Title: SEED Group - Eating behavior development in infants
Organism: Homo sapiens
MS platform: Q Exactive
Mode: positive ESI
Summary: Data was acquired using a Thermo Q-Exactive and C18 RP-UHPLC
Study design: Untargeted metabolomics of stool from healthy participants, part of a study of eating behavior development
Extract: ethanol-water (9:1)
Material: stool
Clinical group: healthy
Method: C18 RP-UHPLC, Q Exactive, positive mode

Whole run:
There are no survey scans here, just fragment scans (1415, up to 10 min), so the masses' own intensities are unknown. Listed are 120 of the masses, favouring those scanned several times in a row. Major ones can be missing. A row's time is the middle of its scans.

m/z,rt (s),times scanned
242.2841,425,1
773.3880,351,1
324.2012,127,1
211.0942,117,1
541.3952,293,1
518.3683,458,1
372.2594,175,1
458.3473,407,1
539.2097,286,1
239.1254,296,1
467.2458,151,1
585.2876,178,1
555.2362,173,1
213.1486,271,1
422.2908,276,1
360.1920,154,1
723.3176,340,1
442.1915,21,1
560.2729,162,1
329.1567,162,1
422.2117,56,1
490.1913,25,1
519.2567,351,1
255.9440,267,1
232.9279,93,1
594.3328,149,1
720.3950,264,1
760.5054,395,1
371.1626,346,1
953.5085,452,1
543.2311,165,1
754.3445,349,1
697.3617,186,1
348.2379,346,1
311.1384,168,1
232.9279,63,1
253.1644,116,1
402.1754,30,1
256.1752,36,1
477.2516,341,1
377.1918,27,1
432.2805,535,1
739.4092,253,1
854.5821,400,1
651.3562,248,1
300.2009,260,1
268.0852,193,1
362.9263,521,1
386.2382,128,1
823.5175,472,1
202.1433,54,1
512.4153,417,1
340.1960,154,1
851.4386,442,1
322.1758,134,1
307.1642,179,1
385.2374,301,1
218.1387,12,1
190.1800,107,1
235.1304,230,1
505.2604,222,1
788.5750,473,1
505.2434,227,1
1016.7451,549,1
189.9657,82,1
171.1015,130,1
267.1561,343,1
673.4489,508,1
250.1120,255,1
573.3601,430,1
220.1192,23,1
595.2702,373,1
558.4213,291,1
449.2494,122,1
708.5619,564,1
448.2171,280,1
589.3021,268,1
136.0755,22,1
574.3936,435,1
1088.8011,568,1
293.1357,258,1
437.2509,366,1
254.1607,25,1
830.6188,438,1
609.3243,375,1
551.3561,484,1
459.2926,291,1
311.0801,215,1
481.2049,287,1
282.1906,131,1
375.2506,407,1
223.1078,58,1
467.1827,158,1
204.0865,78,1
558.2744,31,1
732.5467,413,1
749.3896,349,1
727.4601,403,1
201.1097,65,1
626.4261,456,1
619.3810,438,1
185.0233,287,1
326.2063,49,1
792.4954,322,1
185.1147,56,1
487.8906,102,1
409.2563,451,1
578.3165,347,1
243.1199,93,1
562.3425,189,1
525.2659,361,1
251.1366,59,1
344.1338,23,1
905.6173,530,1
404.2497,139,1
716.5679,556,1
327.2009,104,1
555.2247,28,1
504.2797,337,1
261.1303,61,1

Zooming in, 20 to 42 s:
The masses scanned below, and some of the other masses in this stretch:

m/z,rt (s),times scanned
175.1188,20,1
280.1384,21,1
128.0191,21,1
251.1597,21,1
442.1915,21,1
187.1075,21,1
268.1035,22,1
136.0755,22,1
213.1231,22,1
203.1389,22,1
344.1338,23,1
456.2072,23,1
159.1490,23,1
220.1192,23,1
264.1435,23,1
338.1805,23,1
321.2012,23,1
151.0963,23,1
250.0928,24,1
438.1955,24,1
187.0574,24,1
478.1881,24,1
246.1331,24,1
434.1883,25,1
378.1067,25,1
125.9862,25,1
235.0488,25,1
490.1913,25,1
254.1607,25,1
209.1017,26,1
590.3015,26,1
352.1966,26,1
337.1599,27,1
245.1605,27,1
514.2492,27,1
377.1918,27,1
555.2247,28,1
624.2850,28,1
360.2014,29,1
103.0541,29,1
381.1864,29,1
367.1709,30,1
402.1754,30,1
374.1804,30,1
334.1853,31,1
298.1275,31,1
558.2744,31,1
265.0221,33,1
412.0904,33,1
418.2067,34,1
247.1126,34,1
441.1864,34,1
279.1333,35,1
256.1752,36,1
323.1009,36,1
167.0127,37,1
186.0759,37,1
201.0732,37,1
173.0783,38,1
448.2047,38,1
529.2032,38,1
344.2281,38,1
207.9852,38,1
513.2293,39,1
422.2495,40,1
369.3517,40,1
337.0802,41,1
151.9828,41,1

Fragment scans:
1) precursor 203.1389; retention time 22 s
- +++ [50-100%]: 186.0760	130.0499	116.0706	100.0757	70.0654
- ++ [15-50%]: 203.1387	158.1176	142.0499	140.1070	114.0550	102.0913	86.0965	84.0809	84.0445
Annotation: Ion formula C9H19N2O3+; adduct and structure open.
Peaks:
  70.0654: C4H8N+
  84.0445: C4H6NO+
  84.0809: C5H10N+
  86.0965: C5H12N+
  100.0757: C5H10NO+
  102.0913: C5H12NO+
  114.0550: C5H8NO2+ loss of C4H11NO
  116.0706: C5H10NO2+ loss of C4H9NO
  130.0499: C5H8NO3+ loss of C4H11N
  140.1070: C8H14NO+ loss of CH5NO2
  158.1176: C8H16NO2+ loss of CH3NO
  203.1387: C9H19N2O3+ precursor

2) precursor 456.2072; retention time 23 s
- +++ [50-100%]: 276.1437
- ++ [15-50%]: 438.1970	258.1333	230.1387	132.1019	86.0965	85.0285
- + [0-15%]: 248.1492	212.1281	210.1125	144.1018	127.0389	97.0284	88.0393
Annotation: Ion formula C18H34NO12+; adduct and structure open.
Peaks:
  85.0285: C4H5O2+
  86.0965: C5H12N+
  88.0393: C3H6NO2+
  97.0284: C5H5O2+
  127.0389: C6H7O3+
  132.1019: C6H14NO2+
  144.1018: C7H14NO2+
  210.1125: C11H16NO3+
  212.1281: C11H18NO3+
  230.1387: C11H20NO4+
  248.1492: C11H22NO5+
  258.1333: C12H20NO5+
  276.1437: C12H22NO6+
  438.1970: C18H32NO11+ loss of H2O

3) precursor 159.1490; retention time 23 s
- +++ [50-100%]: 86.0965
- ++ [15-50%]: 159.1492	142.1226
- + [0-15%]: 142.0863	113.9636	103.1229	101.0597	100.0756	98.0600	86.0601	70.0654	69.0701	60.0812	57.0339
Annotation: C8H18N2O, seen as [M+H]+. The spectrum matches C3:0 Cadaverine, O=C(CC)NCCCCCN (MSI level 2).
Peaks:
  57.0339: C3H5O+
  60.0812: C3H10N+ loss of C5H9NO
  69.0701: C5H9+ loss of C3H10N2O
  70.0654: C4H8N+ loss of C4H11NO
  86.0601: C4H8NO+ loss of C4H11N
  86.0965: C5H12N+ loss of C3H7NO
  100.0756: C5H10NO+ loss of C3H9N
  103.1229: C5H15N2+ loss of C3H4O
  142.1226: C8H16NO+ loss of NH3
  159.1492: C8H19N2O+ precursor

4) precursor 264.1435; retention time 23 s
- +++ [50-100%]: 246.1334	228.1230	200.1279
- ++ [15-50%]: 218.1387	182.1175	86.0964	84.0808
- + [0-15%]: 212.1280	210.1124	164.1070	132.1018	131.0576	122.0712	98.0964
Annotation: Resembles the [M+H]+ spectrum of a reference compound (CC(C)CC(NC(C=O)C(O)C(O)C(O)CO)C(=O)O, m/z 294.1547); the precursor differs by -CH2O. Ion C11H22NO6+, neutral C11H21NO6. The link is tentative.
Peaks:
  86.0964: C5H12N+
  98.0964: C6H12N+
  132.1018: C6H14NO2+
  164.1070: C10H14NO+
  182.1175: C10H16NO2+
  200.1279: C10H18NO3+ loss of CH2O2 + H2O
  210.1124: C11H16NO3+ loss of 3 H2O
  218.1387: C10H20NO4+ loss of CH2O2
  228.1230: C11H18NO4+ loss of 2 H2O
  246.1334: C11H20NO5+ loss of H2O

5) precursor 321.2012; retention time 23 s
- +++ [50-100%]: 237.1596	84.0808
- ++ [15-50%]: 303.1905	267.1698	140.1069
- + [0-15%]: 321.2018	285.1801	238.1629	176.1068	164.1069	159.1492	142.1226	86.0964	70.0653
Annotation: Ion C14H29N2O6+, likely [M+H]+ of C14H28N2O6; structure open.
Peaks:
  70.0653: C4H8N+
  84.0808: C5H10N+
  86.0964: C5H12N+
  140.1069: C8H14NO+
  142.1226: C8H16NO+
  159.1492: C8H19N2O+
  164.1069: C10H14NO+
  176.1068: C11H14NO+
  237.1596: C13H21N2O2+
  267.1698: C14H23N2O3+ loss of 3 H2O
  285.1801: C14H25N2O4+ loss of 2 H2O
  303.1905: C14H27N2O5+ loss of H2O
  321.2018: C14H29N2O6+ precursor
Ranked candidates for C14H28N2O6 [M+H]+:
  20% CCC(=O)NCCCCCNCC(=O)C(O)C(O)C(O)CO (in silico)
  80% none of these

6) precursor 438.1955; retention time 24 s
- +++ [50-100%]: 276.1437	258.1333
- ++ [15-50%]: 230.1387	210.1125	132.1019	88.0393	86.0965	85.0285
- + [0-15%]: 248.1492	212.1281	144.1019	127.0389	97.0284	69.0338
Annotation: Ion formula C18H32NO11+; adduct and structure open.
Peaks:
  69.0338: C4H5O+
  85.0285: C4H5O2+
  86.0965: C5H12N+
  88.0393: C3H6NO2+
  97.0284: C5H5O2+
  127.0389: C6H7O3+
  132.1019: C6H14NO2+
  144.1019: C7H14NO2+
  210.1125: C11H16NO3+
  212.1281: C11H18NO3+
  230.1387: C11H20NO4+
  248.1492: C11H22NO5+
  258.1333: C12H20NO5+
  276.1437: C12H22NO6+
Ranked candidates for C18H33NO12 [M+H-H2O]+:
  10% CC(C)CC(NCC1(O)OC(CO)C(OC2OC(CO)C(O)C(O)C2O)C1O)C(=O)O
  4% CC(C)CC(NCC1(O)OCC(O)C(OC2OC(CO)C(O)C(O)C2O)C1O)C(=O)O
  86% none of these

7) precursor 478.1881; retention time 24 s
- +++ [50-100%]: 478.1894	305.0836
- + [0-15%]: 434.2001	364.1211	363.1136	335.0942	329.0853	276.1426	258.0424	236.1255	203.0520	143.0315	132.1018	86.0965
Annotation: Ion C18H33NNaO12+, likely [M+Na]+ of C18H33NO12; structure open.
Peaks:
  86.0965: C5H12N+
  132.1018: C6H14NO2+
  143.0315: C4H8NaO4+
  203.0520: C6H12NaO6+
  236.1255: C11H19NNaO3+
  276.1426: C10H23NNaO6+
  305.0836: C10H18NaO9+
  329.0853: C12H18NaO9+
  335.0942: C11H20NaO10+
  364.1211: C12H23NNaO10+
  434.2001: C17H33NNaO10+ loss of CO2
  478.1894: C18H33NNaO12+ precursor

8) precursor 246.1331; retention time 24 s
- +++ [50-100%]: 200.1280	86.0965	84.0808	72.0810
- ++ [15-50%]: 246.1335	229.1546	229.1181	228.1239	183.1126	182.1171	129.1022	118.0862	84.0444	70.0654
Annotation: Comes out with scan 4, and together they fit one molecule, C11H21NO6, as [M+H]+ there and [M+H-H2O]+ here. So this ion is probably C11H20NO5+.
Peaks:
  70.0654: C4H8N+
  72.0810: C4H10N+
  84.0444: C4H6NO+
  84.0808: C5H10N+
  86.0965: C5H12N+
  118.0862: C5H12NO2+
  182.1171: C10H16NO2+ loss of CH2O2 + H2O
  200.1280: C10H18NO3+ loss of CH2O2
  228.1239: C11H18NO4+ loss of H2O
  246.1335: C11H20NO5+ precursor

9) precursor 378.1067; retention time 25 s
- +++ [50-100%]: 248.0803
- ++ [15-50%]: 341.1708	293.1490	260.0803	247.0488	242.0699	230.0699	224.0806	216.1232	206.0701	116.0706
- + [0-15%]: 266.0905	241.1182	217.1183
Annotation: By mass alone: 116.0706 C5H10NO2+.

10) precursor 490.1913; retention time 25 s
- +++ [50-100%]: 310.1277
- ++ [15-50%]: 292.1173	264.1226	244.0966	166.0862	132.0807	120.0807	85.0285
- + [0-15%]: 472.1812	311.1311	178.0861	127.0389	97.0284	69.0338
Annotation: Ion formula C21H32NO12+; adduct and structure open. Likely class: Carboxylic acids and derivatives.
Peaks:
  69.0338: C4H5O+
  85.0285: C4H5O2+
  97.0284: C5H5O2+
  120.0807: C8H10N+
  127.0389: C6H7O3+
  132.0807: C9H10N+
  166.0862: C9H12NO2+
  178.0861: C10H12NO2+
  244.0966: C14H14NO3+
  264.1226: C14H18NO4+
  292.1173: C15H18NO5+
  310.1277: C15H20NO6+
  472.1812: C21H30NO11+ loss of H2O

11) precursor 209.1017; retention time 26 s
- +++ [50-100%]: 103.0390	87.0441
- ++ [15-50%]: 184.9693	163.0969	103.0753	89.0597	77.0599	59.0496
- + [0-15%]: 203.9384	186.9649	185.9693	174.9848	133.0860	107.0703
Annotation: Ion formula C8H17O6+; adduct and structure open.
Peaks:
  59.0496: C3H7O+
  77.0599: C3H9O2+
  87.0441: C4H7O2+
  89.0597: C4H9O2+
  103.0390: C4H7O3+
  103.0753: C5H11O2+
  107.0703: C4H11O3+
  163.0969: C7H15O4+ loss of CH2O2

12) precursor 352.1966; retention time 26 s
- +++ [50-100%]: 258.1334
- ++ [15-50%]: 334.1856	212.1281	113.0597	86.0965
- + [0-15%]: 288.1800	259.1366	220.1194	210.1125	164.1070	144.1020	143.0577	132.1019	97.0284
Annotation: Ion C15H30NO8+, likely [M+H]+ of C15H29NO8; structure open. Likely class: Carboxylic acids and derivatives.
Peaks:
  86.0965: C5H12N+
  97.0284: C5H5O2+
  113.0597: C6H9O2+
  132.1019: C6H14NO2+
  144.1020: C7H14NO2+
  164.1070: C10H14NO+
  258.1334: C12H20NO5+
  288.1800: C14H26NO5+ loss of CH2O2 + H2O
  334.1856: C15H28NO7+ loss of H2O

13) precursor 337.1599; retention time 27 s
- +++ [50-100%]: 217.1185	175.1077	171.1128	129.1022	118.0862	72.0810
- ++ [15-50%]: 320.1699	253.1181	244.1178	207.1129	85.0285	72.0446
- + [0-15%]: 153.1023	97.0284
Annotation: Ion C13H25N2O8+, likely [M+H]+ of C13H24N2O8; structure open. Likely class: Carboxylic acids and derivatives.
Peaks:
  72.0446: C3H6NO+
  72.0810: C4H10N+
  85.0285: C4H5O2+
  97.0284: C5H5O2+
  118.0862: C5H12NO2+
  129.1022: C6H13N2O+
  153.1023: C8H13N2O+
  171.1128: C8H15N2O2+
  175.1077: C7H15N2O3+
  207.1129: C11H15N2O2+
  217.1185: C9H17N2O4+
  244.1178: C11H18NO5+ loss of C2H7NO3
  253.1181: C12H17N2O4+
Ranked candidates for C13H24N2O8 [M+H]+:
  8% CC(C)C(NC(=O)CNC1OC(CO)C(O)C(O)C1O)C(=O)O (in silico)
  3% CC(C)C(NC(=O)CNC(C=O)C(O)C(O)C(O)CO)C(=O)O (in silico)
  3% CC(C)C(NC(=O)CNC1C(O)OC(CO)C(O)C1O)C(=O)O (in silico)
  86% none of these

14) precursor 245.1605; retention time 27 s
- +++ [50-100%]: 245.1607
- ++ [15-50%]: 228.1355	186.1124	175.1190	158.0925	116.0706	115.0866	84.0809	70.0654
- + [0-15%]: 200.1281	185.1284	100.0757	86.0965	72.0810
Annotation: Formula C10H20N4O3, ion [M+H]+. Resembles C4:0 N-Acyl Arginine (CCCC(=O)NC(CCCN=C(N)N)C(=O)O) but not peak for peak; possibly an isomer.
Peaks:
  70.0654: C4H8N+
  72.0810: C4H10N+
  115.0866: C5H11N2O+
  116.0706: C5H10NO2+
  158.0925: C6H12N3O2+ loss of C4H9NO
  175.1190: C6H15N4O2+ loss of C4H6O
  185.1284: C9H17N2O2+ loss of CH4N2O
  186.1124: C9H16NO3+ loss of CH5N3
  245.1607: C10H21N4O3+ precursor

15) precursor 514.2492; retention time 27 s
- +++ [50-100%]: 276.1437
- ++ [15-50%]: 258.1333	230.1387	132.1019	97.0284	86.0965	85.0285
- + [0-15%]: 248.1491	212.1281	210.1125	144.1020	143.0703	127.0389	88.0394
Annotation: Level 4: C21H40NO13+.
Peaks:
  85.0285: C4H5O2+
  86.0965: C5H12N+
  88.0394: C3H6NO2+
  97.0284: C5H5O2+
  127.0389: C6H7O3+
  132.1019: C6H14NO2+
  143.0703: C7H11O3+
  144.1020: C7H14NO2+
  210.1125: C11H16NO3+
  212.1281: C11H18NO3+
  230.1387: C11H20NO4+
  248.1491: C11H22NO5+
  258.1333: C12H20NO5+
  276.1437: C12H22NO6+

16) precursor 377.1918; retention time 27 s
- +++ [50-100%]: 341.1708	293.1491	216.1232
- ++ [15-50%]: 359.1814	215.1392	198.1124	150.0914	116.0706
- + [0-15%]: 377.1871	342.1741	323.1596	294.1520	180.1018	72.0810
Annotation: Ion C16H29N2O8+, likely [M+H]+ of C16H28N2O8; structure open. Likely class: Carboxylic acids and derivatives.
Peaks:
  72.0810: C4H10N+
  116.0706: C5H10NO2+
  150.0914: C9H12NO+
  180.1018: C10H14NO2+
  198.1124: C10H16NO3+
  215.1392: C10H19N2O3+
  216.1232: C10H18NO4+
  293.1491: C15H21N2O4+
  323.1596: C16H23N2O5+ loss of 3 H2O
  341.1708: C16H25N2O6+ loss of 2 H2O
  359.1814: C16H27N2O7+ loss of H2O
Ranked candidates for C16H28N2O8 [M+H]+:
  9% CC(C)C(NCC(=O)C(O)C(O)C(O)CO)C(=O)N1CCCC1C(=O)O (in silico)
  5% CC(C)C(NCC1(O)OC(CO)C(O)C1O)C(=O)N1CCCC1C(=O)O (in silico)
  86% none of these

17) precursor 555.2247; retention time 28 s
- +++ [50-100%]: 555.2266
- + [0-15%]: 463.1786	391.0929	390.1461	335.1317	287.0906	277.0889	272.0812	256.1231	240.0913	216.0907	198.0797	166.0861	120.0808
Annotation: By mass alone: 120.0808 C8H10N+. Possible markers: 120.0808 (phenylalanine immonium).

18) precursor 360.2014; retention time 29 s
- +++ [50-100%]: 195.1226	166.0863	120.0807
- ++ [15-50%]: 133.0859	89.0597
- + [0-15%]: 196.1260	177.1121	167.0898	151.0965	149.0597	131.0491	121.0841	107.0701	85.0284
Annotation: Precursor ion composition C17H30NO7+; no structure assigned.
Peaks:
  89.0597: C4H9O2+
  166.0863: C9H12NO2+
  177.1121: C8H17O4+
  195.1226: C8H19O5+

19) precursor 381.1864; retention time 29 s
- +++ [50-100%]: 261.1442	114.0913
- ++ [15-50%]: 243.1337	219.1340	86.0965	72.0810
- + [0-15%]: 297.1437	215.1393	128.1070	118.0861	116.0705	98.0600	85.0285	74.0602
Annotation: Ion C15H29N2O9+, likely [M+H]+ of C15H28N2O9; structure open.
Peaks:
  72.0810: C4H10N+
  74.0602: C3H8NO+
  85.0285: C4H5O2+
  86.0965: C5H12N+
  98.0600: C5H8NO+
  114.0913: C6H12NO+
  116.0705: C5H10NO2+
  118.0861: C5H12NO2+
  128.1070: C7H14NO+
  215.1393: C10H19N2O3+
  219.1340: C9H19N2O4+
  243.1337: C11H19N2O4+
  261.1442: C11H21N2O5+
  297.1437: C14H21N2O5+

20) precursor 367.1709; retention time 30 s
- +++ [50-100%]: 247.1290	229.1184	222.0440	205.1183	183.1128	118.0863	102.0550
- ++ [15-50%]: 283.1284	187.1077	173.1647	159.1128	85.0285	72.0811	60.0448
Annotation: Ion C14H27N2O9+, likely [M+H]+ of C14H26N2O9; structure open.
Peaks:
  60.0448: C2H6NO+
  72.0811: C4H10N+
  85.0285: C4H5O2+
  102.0550: C4H8NO2+
  118.0863: C5H12NO2+
  159.1128: C7H15N2O2+
  173.1647: C9H21N2O+
  183.1128: C9H15N2O2+
  187.1077: C8H15N2O3+
  205.1183: C8H17N2O4+
  229.1184: C10H17N2O4+
  247.1290: C10H19N2O5+
  283.1284: C13H19N2O5+

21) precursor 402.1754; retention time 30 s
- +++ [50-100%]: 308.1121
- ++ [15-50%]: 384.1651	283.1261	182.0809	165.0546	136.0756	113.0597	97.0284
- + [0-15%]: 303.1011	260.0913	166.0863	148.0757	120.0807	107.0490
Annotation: Ion formula C18H28NO9+; adduct and structure open. Likely class: Carboxylic acids and derivatives.
Peaks:
  97.0284: C5H5O2+
  107.0490: C7H7O+
  113.0597: C6H9O2+
  120.0807: C8H10N+
  136.0756: C8H10NO+
  148.0757: C9H10NO+
  165.0546: C9H9O3+
  166.0863: C9H12NO2+
  182.0809: C9H12NO3+
  308.1121: C15H18NO6+
  384.1651: C18H26NO8+ loss of H2O

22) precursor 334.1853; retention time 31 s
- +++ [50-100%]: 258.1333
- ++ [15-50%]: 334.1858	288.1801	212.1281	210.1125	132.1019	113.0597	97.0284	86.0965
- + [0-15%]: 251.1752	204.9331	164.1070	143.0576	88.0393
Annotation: Elutes with scan 12, and the two masses fit one molecule, C15H29NO8, as [M+H]+ there and [M+H-H2O]+ here. So this ion is probably C15H28NO7+.
Peaks:
  86.0965: C5H12N+
  88.0393: C3H6NO2+
  97.0284: C5H5O2+
  113.0597: C6H9O2+
  132.1019: C6H14NO2+
  164.1070: C10H14NO+
  212.1281: C11H18NO3+
  258.1333: C12H20NO5+ loss of C3H8O2
  288.1801: C14H26NO5+ loss of CH2O2
  334.1858: C15H28NO7+ precursor

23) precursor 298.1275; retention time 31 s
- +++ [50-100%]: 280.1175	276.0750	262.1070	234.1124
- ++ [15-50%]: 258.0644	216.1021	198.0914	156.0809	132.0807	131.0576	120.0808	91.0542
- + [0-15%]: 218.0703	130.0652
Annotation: Ion C14H20NO6+, likely [M+H]+ of C14H19NO6; structure open. Likely class: Carboxylic acids and derivatives.
Peaks:
  91.0542: C7H7+
  120.0808: C8H10N+
  130.0652: C9H8N+
  132.0807: C9H10N+
  156.0809: C11H10N+
  198.0914: C13H12NO+
  216.1021: C13H14NO2+
  234.1124: C13H16NO3+ loss of CH2O2 + H2O
  262.1070: C14H16NO4+ loss of 2 H2O
  280.1175: C14H18NO5+ loss of H2O
Ranked candidates for C14H19NO6 [M+H]+:
  24% O=C(O)C(Cc1ccccc1)NCC1(O)OCC(O)C1O
  19% O=C(O)C(Cc1ccccc1)NCC(=O)C(O)C(O)CO
  57% none of these

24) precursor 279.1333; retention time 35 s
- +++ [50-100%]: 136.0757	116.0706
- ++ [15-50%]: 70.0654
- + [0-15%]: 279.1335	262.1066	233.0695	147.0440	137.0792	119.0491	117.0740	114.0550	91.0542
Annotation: Putatively tyrosyl-proline (C14H18N2O4, [M+H]+): NC(Cc1ccc(O)cc1)C(=O)N1CCCC1C(=O)O. Belongs to Organic acids and derivatives / Carboxylic acids and derivatives.
Peaks:
  70.0654: C4H8N+ pyrrolinium (proline/pyrrolidine immonium)
  91.0542: C7H7+ benzyl/tropylium
  114.0550: C5H8NO2+
  116.0706: C5H10NO2+
  119.0491: C8H7O+
  136.0757: C8H10NO+ tyrosine immonium
  147.0440: C9H7O2+
  262.1066: C14H16NO4+ loss of NH3
  279.1335: C14H19N2O4+ precursor

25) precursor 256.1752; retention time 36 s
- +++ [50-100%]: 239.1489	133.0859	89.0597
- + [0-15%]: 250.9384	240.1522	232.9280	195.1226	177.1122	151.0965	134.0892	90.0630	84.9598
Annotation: Level 3: C10H22O6 | [M+NH4]+ | pentaethylene glycol or isomer | OCCOCCOCCOCCOCCO.
Peaks:
  89.0597: C4H9O2+
  177.1122: C8H17O4+

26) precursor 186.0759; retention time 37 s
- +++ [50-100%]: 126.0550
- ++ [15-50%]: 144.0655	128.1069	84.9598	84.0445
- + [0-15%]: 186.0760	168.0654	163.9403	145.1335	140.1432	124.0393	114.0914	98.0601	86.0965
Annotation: Ion formula C8H12NO4+; adduct and structure open.
Peaks:
  84.0445: C4H6NO+
  86.0965: C5H12N+ loss of C3O4
  98.0601: C5H8NO+ loss of C3H4O3
  114.0914: C6H12NO+ loss of C2O3
  124.0393: C6H6NO2+ loss of C2H6O2
  126.0550: C6H8NO2+ loss of C2H4O2
  144.0655: C6H10NO3+ loss of C2H2O
  168.0654: C8H10NO3+ loss of H2O
  186.0760: C8H12NO4+ precursor
Ranked candidates for C8H13NO5 [M+H-H2O]+:
  17% CC(=O)NC1C2OCC(O2)C(O)C1O
  83% none of these

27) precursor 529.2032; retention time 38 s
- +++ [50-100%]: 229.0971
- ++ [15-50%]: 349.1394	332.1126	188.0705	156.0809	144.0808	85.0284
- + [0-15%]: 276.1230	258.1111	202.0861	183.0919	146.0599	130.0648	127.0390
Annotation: Ion C23H33N2O12+, likely [M+H]+ of C23H32N2O12; structure open.
Peaks:
  85.0284: C4H5O2+
  127.0390: C6H7O3+
  130.0648: C9H8N+
  144.0808: C10H10N+
  146.0599: C9H8NO+
  156.0809: C11H10N+
  183.0919: C12H11N2+
  188.0705: C11H10NO2+
  202.0861: C12H12NO2+
  229.0971: C13H13N2O2+
  276.1230: C15H18NO4+
  332.1126: C17H18NO6+
  349.1394: C17H21N2O6+

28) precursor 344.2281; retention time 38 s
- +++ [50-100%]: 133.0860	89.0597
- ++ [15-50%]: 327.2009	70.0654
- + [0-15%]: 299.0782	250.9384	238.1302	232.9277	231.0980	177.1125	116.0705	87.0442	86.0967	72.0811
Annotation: Ion formula C14H34NO8+; adduct and structure open. Likely class: Organooxygen compounds.
Peaks:
  87.0442: C4H7O2+
  89.0597: C4H9O2+
  177.1125: C8H17O4+
  327.2009: C14H31O8+ loss of NH3

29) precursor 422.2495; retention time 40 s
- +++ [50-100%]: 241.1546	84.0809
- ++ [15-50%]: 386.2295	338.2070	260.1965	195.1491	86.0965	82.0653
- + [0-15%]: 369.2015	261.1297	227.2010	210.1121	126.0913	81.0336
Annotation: Ion C18H36N3O8+, likely [M+H]+ of C18H35N3O8; structure open. Likely class: Carboxylic acids and derivatives.
Peaks:
  81.0336: C5H5O+
  82.0653: C5H8N+
  84.0809: C5H10N+
  86.0965: C5H12N+
  126.0913: C7H12NO+
  195.1491: C11H19N2O+
  210.1121: C11H16NO3+
  227.2010: C14H27O2+
  241.1546: C12H21N2O3+
  260.1965: C12H26N3O3+
  338.2070: C17H28N3O4+
  369.2015: C18H29N2O6+ loss of 2 H2O + NH3
  386.2295: C18H32N3O6+ loss of 2 H2O

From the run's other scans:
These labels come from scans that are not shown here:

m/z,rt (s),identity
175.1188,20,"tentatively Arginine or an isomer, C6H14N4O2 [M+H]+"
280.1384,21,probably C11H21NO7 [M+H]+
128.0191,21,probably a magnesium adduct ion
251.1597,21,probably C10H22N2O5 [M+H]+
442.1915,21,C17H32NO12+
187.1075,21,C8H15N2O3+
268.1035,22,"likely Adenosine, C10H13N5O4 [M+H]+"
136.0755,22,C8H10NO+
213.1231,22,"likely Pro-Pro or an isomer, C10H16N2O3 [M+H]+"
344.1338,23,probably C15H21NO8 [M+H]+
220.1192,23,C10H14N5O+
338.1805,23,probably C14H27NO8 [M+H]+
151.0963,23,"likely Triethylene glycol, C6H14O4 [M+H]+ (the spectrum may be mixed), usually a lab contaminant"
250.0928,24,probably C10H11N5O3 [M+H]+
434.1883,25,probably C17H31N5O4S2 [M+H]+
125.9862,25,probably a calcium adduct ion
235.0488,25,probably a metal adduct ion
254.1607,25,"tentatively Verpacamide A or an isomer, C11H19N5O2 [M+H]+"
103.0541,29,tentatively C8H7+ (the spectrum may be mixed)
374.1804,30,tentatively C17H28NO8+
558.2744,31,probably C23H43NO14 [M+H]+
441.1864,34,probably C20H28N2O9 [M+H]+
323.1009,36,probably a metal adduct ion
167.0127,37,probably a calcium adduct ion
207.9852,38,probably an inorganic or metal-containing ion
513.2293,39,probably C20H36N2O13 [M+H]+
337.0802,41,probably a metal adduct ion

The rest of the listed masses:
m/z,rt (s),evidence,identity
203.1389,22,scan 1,C9H19N2O3+
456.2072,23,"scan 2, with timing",probably [M+H]+ of the molecule that gives 478.1881 (C18H33NO12)
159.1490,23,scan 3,"putatively C3:0 Cadaverine, C8H18N2O [M+H]+"
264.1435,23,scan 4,probably C11H21NO6 [M+H]+
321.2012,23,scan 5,probably C14H28N2O6 [M+H]+
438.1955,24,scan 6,C18H32NO11+
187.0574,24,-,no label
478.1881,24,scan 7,probably C18H33NO12 [M+Na]+
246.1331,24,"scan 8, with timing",probably [M+H-H2O]+ of the molecule that gives 264.1435 (C11H21NO6)
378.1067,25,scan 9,no label
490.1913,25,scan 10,C21H32NO12+
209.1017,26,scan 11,C8H17O6+
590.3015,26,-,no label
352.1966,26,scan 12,probably C15H29NO8 [M+H]+
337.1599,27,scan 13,probably C13H24N2O8 [M+H]+
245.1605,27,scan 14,"tentatively C4:0 N-Acyl Arginine or an isomer, C10H20N4O3 [M+H]+"
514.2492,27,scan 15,C21H40NO13+
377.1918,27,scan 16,probably C16H28N2O8 [M+H]+
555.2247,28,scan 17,no label
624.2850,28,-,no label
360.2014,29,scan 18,C17H30NO7+
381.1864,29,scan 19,probably C15H28N2O9 [M+H]+
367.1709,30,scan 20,probably C14H26N2O9 [M+H]+
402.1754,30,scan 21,C18H28NO9+
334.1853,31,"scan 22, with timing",probably [M+H-H2O]+ of the molecule that gives 352.1966 (C15H29NO8)
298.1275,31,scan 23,probably C14H19NO6 [M+H]+
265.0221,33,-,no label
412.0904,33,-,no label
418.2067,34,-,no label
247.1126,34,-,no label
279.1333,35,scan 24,"putatively tyrosyl-proline, C14H18N2O4 [M+H]+"
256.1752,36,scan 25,"tentatively pentaethylene glycol or an isomer, C10H22O6 [M+NH4]+, usually a lab contaminant"
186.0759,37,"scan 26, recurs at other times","C8H12NO4+ (perhaps background, or a peak's tail)"
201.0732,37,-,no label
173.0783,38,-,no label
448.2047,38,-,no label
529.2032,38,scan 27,probably C23H32N2O12 [M+H]+
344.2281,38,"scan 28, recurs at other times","C14H34NO8+ (perhaps background, or a peak's tail)"
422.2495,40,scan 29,probably C18H35N3O8 [M+H]+
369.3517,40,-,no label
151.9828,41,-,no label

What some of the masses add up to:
- At 23 s, 2 masses probably come from one molecule, C11H21NO6: 264.1435 [M+H]+ and 246.1331 [M+H-H2O]+.
- At 24 s, 2 masses probably come from one molecule, C18H33NO12: 478.1881 [M+Na]+ and 456.2072 [M+H]+.
- At 26 s, 2 masses probably come from one molecule, C15H29NO8: 352.1966 [M+H]+ and 334.1853 [M+H-H2O]+.